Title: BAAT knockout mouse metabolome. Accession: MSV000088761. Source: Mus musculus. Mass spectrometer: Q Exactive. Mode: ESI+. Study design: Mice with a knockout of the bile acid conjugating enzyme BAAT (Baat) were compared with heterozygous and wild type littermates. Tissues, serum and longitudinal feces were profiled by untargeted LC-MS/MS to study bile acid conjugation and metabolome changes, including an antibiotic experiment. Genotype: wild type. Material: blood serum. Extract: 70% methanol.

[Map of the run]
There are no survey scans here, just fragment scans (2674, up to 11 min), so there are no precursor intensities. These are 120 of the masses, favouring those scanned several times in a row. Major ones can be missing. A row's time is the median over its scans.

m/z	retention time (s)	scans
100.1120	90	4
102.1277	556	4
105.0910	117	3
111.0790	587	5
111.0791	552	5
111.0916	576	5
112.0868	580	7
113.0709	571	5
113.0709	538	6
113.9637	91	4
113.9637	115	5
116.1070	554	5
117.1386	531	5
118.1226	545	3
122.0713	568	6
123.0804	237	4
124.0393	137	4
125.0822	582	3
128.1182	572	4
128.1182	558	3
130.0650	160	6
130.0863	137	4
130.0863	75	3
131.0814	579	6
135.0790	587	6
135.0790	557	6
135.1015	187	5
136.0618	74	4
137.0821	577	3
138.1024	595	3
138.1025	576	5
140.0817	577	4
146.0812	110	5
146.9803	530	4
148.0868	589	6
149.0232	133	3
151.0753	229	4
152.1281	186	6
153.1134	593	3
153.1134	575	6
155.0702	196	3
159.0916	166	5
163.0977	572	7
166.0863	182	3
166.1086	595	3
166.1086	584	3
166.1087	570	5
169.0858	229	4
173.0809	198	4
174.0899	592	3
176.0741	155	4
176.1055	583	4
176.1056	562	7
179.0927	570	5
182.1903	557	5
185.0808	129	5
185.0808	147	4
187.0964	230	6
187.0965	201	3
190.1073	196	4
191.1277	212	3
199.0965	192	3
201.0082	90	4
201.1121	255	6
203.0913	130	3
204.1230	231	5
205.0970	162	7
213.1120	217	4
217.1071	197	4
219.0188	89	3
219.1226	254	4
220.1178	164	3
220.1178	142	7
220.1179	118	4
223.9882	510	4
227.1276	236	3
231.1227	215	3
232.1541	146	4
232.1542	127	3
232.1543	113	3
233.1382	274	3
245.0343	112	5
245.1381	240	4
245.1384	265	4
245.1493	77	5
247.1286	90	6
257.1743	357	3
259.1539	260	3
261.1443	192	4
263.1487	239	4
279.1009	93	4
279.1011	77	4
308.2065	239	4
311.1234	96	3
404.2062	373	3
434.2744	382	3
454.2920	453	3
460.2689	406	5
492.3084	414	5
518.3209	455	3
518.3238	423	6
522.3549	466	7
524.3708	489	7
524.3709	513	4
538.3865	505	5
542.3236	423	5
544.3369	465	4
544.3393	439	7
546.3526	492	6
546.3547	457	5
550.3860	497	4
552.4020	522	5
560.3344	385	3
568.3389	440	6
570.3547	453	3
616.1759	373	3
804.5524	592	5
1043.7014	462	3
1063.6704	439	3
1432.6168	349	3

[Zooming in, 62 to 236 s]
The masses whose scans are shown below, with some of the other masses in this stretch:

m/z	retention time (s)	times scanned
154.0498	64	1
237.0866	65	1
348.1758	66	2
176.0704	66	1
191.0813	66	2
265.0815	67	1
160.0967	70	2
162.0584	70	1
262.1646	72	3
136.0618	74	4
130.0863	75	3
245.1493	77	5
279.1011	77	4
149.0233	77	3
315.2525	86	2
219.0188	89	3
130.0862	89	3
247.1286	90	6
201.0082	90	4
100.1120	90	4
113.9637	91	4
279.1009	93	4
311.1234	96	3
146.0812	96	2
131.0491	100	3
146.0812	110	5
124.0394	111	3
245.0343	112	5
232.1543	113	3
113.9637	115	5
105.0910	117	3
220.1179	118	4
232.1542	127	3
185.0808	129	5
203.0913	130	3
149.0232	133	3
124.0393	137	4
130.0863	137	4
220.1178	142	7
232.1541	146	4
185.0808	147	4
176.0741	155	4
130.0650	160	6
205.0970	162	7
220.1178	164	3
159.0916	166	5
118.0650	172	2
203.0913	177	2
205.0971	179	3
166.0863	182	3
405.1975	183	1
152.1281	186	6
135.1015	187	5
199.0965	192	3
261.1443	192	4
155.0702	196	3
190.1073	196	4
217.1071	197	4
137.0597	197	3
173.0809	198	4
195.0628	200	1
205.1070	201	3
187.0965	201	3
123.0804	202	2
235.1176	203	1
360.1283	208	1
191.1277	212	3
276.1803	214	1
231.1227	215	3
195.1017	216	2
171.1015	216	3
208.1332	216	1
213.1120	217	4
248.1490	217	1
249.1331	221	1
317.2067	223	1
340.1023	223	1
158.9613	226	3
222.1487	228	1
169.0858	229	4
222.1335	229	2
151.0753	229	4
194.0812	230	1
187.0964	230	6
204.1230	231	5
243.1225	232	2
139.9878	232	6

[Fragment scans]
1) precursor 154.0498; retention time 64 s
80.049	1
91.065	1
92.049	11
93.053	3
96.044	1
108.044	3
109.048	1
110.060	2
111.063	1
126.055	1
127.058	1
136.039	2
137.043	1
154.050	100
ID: Likely formula C7H7NO3 ([M+H]+, ion C7H8NO3+). (p = 0.99).
Ranked candidates for C7H7NO3 [M+H]+: 5-Aminosalicylic acid, Nc1ccc(O)c(C(=O)O)c1 0.41; 5-methyl-4-oxo-1H-pyridine-3-carboxylic acid, Cc1c[nH]cc(C(=O)O)c1=O 0.05; 6-hydroxy-5-iminocyclohexa-1,3-diene-1-carboxylic acid, N=C1C=CC=C(C(=O)O)C1O 0.03; other 0.51

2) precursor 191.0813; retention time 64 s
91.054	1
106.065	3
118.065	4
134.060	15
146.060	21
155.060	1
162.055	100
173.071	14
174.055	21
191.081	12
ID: Ion formula C10H11N2O2+; adduct and structure open. (p = 1.00)

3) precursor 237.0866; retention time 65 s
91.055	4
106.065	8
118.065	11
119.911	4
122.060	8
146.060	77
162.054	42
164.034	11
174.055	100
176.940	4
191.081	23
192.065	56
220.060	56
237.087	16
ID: Likely formula C11H12N2O4 ([M+H]+, ion C11H13N2O4+). (p = 1.00).
Ranked candidates for C11H12N2O4 [M+H]+: Formylkynurenine, NC(CC(=O)c1ccccc1NC=O)C(=O)O 0.23; NC(CC1C(=O)Nc2ccc(O)cc21)C(=O)O (in silico) 0.04; other 0.73

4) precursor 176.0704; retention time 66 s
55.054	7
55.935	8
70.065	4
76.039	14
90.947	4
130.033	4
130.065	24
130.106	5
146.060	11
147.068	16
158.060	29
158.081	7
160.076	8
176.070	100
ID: Ion formula C10H10NO2+; adduct and structure open. (p = 0.99)

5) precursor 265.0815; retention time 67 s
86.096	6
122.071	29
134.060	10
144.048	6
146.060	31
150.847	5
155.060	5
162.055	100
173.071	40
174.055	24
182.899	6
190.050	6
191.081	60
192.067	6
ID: Likely formula C12H12N2O5 ([M+H]+, ion C12H13N2O5+). (p = 0.81) Class: Carboxylic acids and derivatives.

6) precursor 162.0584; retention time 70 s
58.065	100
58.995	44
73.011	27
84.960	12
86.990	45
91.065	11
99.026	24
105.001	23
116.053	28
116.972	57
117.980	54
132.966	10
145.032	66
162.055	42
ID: Likely formula C6H11NO2S ([M+H]+, ion C6H12NO2S+). (p = 0.93). Class: Carboxylic acids and derivatives.
Ranked candidates for C6H11NO2S [M+H]+: CC1(C)NC(C(=O)O)CS1 0.36; 2-ethyl-1,3-thiazolidine-4-carboxylic acid, CCC1NC(C(=O)O)CS1 0.16; other 0.48

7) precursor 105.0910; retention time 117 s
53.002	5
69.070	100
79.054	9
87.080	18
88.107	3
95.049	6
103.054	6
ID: Likely formula C5H12O2 ([M+H]+, ion C5H13O2+). (p = 1.00) Class: Organooxygen compounds.

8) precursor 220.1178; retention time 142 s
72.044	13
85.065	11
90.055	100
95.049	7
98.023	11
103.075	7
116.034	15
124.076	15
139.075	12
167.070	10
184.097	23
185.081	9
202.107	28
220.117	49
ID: Ion formula C9H18NO5+; adduct and structure open. (p = 1.00)

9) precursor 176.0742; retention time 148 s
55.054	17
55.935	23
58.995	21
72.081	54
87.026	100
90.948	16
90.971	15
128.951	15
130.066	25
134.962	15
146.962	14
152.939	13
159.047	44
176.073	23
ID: Likely formula C7H13NO2S ([M+H]+, ion C7H14NO2S+). (p = 0.95). Class: Carboxylic acids and derivatives.
Ranked candidates for C7H13NO2S [M+H]+: 2-propyl-1,3-thiazolidine-4-carboxylic acid, CCCC1NC(C(=O)O)CS1 0.10; 2-propan-2-yl-1,3-thiazolidine-4-carboxylic acid, CC(C)C1NC(C(=O)O)CS1 0.07; other 0.83

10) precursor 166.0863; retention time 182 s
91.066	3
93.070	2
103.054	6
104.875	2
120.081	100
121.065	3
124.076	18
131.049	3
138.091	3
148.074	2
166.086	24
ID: Mass differences fit C2H2O to 124.076, CH2O2 to 120.081. [M+H]+ of C9H11NO2, probably Phenylalanine, NC(Cc1ccccc1)C(=O)O. (p = 0.82). Class: Carboxylic acids and derivatives.
Ranked candidates for C9H11NO2 [M+H]+: Phenylalanine, NC(Cc1ccccc1)C(=O)O 0.82; other 0.18

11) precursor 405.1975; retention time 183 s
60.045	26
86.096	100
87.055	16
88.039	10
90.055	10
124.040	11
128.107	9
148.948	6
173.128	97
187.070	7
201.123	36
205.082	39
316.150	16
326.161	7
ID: Likely formula C16H28N4O8 ([M+H]+, ion C16H29N4O8+). (p = 0.99). Class: Polypeptides.
Ranked candidates for C16H28N4O8 [M+H]+: CC(C)CC(NC(=O)C(N)CO)C(=O)NC(CC(=O)O)C(=O)NC(C)C(=O)O (in silico) 0.17; other 0.83

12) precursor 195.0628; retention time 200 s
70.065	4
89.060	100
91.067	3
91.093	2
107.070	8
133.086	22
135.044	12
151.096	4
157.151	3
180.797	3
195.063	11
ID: Ion formula C8H12NaO4+; adduct and structure open. Another ion of the same compound would help confirm this. (p = 0.98)

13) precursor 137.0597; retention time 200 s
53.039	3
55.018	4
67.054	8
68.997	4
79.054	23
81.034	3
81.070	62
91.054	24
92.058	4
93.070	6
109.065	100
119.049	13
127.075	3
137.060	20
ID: Ion formula C8H9O2+; adduct and structure open. (p = 1.00)

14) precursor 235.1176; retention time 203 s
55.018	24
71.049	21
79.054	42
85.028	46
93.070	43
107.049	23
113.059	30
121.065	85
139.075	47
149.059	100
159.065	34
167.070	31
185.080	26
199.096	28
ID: Mass differences fit 2 H2O to 199.096. By mass alone: 159.065 C7H11O4+, 113.059 C6H9O2+, 85.028 C4H5O2+, 71.049 C4H7O+, 55.018 C3H3O+.

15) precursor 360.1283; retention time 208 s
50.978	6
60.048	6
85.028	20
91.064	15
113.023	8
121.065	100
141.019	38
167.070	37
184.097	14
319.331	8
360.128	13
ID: Likely formula C15H18O9 ([M+NH4]+, ion C15H22NO9+). (p = 0.98) Class: Organooxygen compounds.

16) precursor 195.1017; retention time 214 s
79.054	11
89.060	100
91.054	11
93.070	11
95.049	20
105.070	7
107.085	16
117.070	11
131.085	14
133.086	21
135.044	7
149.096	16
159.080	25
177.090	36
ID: Ion formula C11H15O3+; adduct and structure open. (p = 1.00)

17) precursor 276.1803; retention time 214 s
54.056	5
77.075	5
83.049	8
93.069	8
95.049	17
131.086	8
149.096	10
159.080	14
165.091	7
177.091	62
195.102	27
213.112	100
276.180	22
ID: Ion formula probably C13H26NO5+. (p = 0.84)

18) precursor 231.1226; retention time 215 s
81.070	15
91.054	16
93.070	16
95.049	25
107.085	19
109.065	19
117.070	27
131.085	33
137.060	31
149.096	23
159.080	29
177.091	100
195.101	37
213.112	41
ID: Likely formula C11H18O5 ([M+H]+, ion C11H19O5+). (p = 0.94)

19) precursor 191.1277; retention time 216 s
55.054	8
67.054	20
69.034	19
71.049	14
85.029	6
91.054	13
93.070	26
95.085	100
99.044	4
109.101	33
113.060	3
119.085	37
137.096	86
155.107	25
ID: Likely formula C9H18O4 ([M+H]+, ion C9H19O4+). (p = 0.93)

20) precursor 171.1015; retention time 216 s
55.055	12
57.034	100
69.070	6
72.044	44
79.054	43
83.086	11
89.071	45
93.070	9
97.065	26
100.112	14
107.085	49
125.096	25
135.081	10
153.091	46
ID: Ion formula C9H15O3+; adduct and structure open. (p = 1.00)

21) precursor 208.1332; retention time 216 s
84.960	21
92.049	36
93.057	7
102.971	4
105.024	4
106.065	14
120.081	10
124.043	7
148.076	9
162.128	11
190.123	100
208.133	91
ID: Ion formula C12H18NO2+; adduct and structure open. (p = 1.00)

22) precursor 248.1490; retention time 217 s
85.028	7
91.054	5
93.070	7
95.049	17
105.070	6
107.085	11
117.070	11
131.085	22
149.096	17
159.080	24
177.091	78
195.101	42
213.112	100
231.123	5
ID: Comes out with scan 18, and the two masses fit one molecule, C11H18O5, as [M+H]+ there and [M+NH4]+ here. That would make the ion C11H22NO5+.

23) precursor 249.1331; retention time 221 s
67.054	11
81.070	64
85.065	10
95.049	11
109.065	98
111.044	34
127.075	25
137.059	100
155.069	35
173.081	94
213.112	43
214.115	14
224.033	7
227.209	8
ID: Likely formula C11H20O6 ([M+H]+, ion C11H21O6+). (p = 0.91)

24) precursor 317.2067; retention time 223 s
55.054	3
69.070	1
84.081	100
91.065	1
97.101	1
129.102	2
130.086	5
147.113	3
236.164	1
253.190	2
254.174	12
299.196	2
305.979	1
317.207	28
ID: Likely formula C15H28N2O5 ([M+H]+, ion C15H29N2O5+). (p = 1.00). Class: Carboxylic acids and derivatives.
Ranked candidates for C15H28N2O5 [M+H]+: 9-[[(5S)-5-amino-5-carboxypentyl]amino]-9-oxononanoic acid, NC(CCCCNC(=O)CCCCCCCC(=O)O)C(=O)O 0.34; 9-[[(1S)-5-amino-1-carboxypentyl]amino]-9-oxononanoic acid, NCCCCC(NC(=O)CCCCCCCC(=O)O)C(=O)O (in silico) 0.13; other 0.53

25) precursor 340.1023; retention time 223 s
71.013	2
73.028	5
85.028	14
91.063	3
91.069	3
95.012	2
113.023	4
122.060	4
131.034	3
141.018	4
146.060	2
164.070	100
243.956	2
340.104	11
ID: Ion formula C15H18NO8+; adduct and structure open. (p = 1.00) Class: Organooxygen compounds.

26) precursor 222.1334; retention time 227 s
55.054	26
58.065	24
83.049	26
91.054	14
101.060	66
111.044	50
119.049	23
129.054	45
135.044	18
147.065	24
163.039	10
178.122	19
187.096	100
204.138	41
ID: Ion formula C9H20NO5+; adduct and structure open. (p = 0.99)

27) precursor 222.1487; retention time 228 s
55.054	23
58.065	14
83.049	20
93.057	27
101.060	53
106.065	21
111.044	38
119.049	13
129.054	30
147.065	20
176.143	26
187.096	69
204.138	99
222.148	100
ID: Ion formula C13H20NO2+; adduct and structure open. (p = 0.95)

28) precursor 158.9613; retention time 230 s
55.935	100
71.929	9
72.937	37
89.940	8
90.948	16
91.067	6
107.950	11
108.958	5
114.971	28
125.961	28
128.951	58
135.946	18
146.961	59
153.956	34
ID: Reads as salt cluster ion. (p = 0.80)

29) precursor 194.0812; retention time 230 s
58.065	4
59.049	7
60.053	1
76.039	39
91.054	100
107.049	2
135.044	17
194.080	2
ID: [M+H]+ of C10H11NO3: Phenylacetylglycine, O=C(O)CNC(=O)Cc1ccccc1. (p = 0.93). Class: Carboxylic acids and derivatives.
Ranked candidates for C10H11NO3 [M+H]+: Phenylacetylglycine, O=C(O)CNC(=O)Cc1ccccc1 0.93; other 0.07

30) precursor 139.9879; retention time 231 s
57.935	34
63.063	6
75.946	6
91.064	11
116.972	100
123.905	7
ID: Reads as inorganic or metal-containing ion. This scan alone may not settle the call. (p = 0.78)

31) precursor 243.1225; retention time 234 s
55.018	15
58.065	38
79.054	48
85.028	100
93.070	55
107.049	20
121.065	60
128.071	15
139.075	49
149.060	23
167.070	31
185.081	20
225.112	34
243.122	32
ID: Mass differences fit H2O to 225.112. Ion formula probably C12H19O5+. (p = 0.65)

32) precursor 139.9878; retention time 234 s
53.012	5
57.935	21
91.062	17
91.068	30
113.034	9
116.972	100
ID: Reads as inorganic or metal-containing ion. This scan alone may not settle the call. (p = 0.78)

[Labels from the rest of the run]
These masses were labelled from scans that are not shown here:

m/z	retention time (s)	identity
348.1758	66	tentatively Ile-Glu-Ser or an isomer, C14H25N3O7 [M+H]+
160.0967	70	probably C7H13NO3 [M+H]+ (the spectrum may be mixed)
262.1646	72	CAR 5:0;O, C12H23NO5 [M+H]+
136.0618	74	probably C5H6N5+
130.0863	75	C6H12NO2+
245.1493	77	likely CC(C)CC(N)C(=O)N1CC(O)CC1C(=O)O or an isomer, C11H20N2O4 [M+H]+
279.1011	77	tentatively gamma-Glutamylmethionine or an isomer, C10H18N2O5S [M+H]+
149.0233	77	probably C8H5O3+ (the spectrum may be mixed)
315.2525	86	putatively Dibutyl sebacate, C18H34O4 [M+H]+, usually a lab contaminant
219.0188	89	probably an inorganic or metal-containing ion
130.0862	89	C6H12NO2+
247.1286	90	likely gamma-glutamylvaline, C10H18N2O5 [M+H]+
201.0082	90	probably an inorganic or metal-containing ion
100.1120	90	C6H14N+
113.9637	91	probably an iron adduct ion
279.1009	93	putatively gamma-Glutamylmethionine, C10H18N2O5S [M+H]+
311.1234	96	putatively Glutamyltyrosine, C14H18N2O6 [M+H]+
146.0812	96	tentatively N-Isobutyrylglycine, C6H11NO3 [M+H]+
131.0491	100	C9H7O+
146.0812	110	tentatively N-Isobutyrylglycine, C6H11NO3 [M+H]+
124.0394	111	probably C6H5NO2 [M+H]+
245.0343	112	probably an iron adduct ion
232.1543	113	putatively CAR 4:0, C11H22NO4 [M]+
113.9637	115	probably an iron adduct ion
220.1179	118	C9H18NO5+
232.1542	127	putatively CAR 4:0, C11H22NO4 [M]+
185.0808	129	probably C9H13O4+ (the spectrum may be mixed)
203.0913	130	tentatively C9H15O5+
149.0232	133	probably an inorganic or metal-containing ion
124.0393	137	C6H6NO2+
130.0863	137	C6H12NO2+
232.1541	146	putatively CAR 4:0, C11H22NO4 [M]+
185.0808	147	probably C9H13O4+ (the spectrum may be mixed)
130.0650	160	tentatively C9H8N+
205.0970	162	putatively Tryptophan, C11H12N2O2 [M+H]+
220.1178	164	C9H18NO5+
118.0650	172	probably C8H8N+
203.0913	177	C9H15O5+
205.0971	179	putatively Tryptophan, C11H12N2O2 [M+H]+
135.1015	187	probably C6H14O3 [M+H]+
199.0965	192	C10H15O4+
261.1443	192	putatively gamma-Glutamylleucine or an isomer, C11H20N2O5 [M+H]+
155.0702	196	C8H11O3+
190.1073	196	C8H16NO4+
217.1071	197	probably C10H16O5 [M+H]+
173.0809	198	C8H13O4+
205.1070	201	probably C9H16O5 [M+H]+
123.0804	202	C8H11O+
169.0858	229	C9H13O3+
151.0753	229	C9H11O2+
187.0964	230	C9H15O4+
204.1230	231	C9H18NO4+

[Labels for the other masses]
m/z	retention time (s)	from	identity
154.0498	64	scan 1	probably C7H7NO3 [M+H]+
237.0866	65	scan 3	probably C11H12N2O4 [M+H]+
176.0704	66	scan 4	C10H10NO2+
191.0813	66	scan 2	C10H11N2O2+
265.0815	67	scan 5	probably C12H12N2O5 [M+H]+
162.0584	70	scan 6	probably C6H11NO2S [M+H]+
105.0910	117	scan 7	probably C5H12O2 [M+H]+
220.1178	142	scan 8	C9H18NO5+
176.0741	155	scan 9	probably C7H13NO2S [M+H]+
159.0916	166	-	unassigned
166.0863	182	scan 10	likely Phenylalanine, C9H11NO2 [M+H]+
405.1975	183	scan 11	probably C16H28N4O8 [M+H]+
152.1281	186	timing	probably [M+NH4]+ of the molecule that gives 135.1015 (C6H14O3)
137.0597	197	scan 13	C8H9O2+
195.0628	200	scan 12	probably C8H12NaO4+
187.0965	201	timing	probably [M+H-H2O]+ of the molecule that gives 205.1070 (C9H16O5)
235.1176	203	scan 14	unassigned
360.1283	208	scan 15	probably C15H18O9 [M+NH4]+
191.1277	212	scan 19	probably C9H18O4 [M+H]+
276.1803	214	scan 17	tentatively C13H26NO5+
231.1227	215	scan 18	probably C11H18O5 [M+H]+
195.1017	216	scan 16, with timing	probably [M+H-2H2O]+ of the molecule that gives 231.1227 (C11H18O5)
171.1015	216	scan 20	C9H15O3+
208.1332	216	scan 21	C12H18NO2+
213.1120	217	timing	probably [M+H-H2O]+ of the molecule that gives 231.1227 (C11H18O5)
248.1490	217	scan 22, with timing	probably [M+NH4]+ of the molecule that gives 231.1227 (C11H18O5)
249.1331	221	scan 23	probably C11H20O6 [M+H]+
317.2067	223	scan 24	probably C15H28N2O5 [M+H]+
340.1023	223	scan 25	C15H18NO8+
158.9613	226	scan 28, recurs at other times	probably a salt cluster ion (perhaps background, or a peak's tail)
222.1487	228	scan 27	C13H20NO2+
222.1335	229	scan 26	C9H20NO5+
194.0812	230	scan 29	Phenylacetylglycine, C10H11NO3 [M+H]+
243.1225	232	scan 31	tentatively C12H19O5+
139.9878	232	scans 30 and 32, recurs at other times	probably an inorganic or metal-containing ion (perhaps background, or a peak's tail)

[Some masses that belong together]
- At 187 s, 2 masses probably come from one molecule, C6H14O3: 135.1015 [M+H]+ and 152.1281 [M+NH4]+.
- At 201 s, 2 masses probably come from one molecule, C9H16O5: 205.1070 [M+H]+ and 187.0965 [M+H-H2O]+.
- At 215 s, 4 masses probably come from one molecule, C11H18O5: 231.1227 [M+H]+, 248.1490 [M+NH4]+, 213.1120 [M+H-H2O]+ and 195.1017 [M+H-2H2O]+.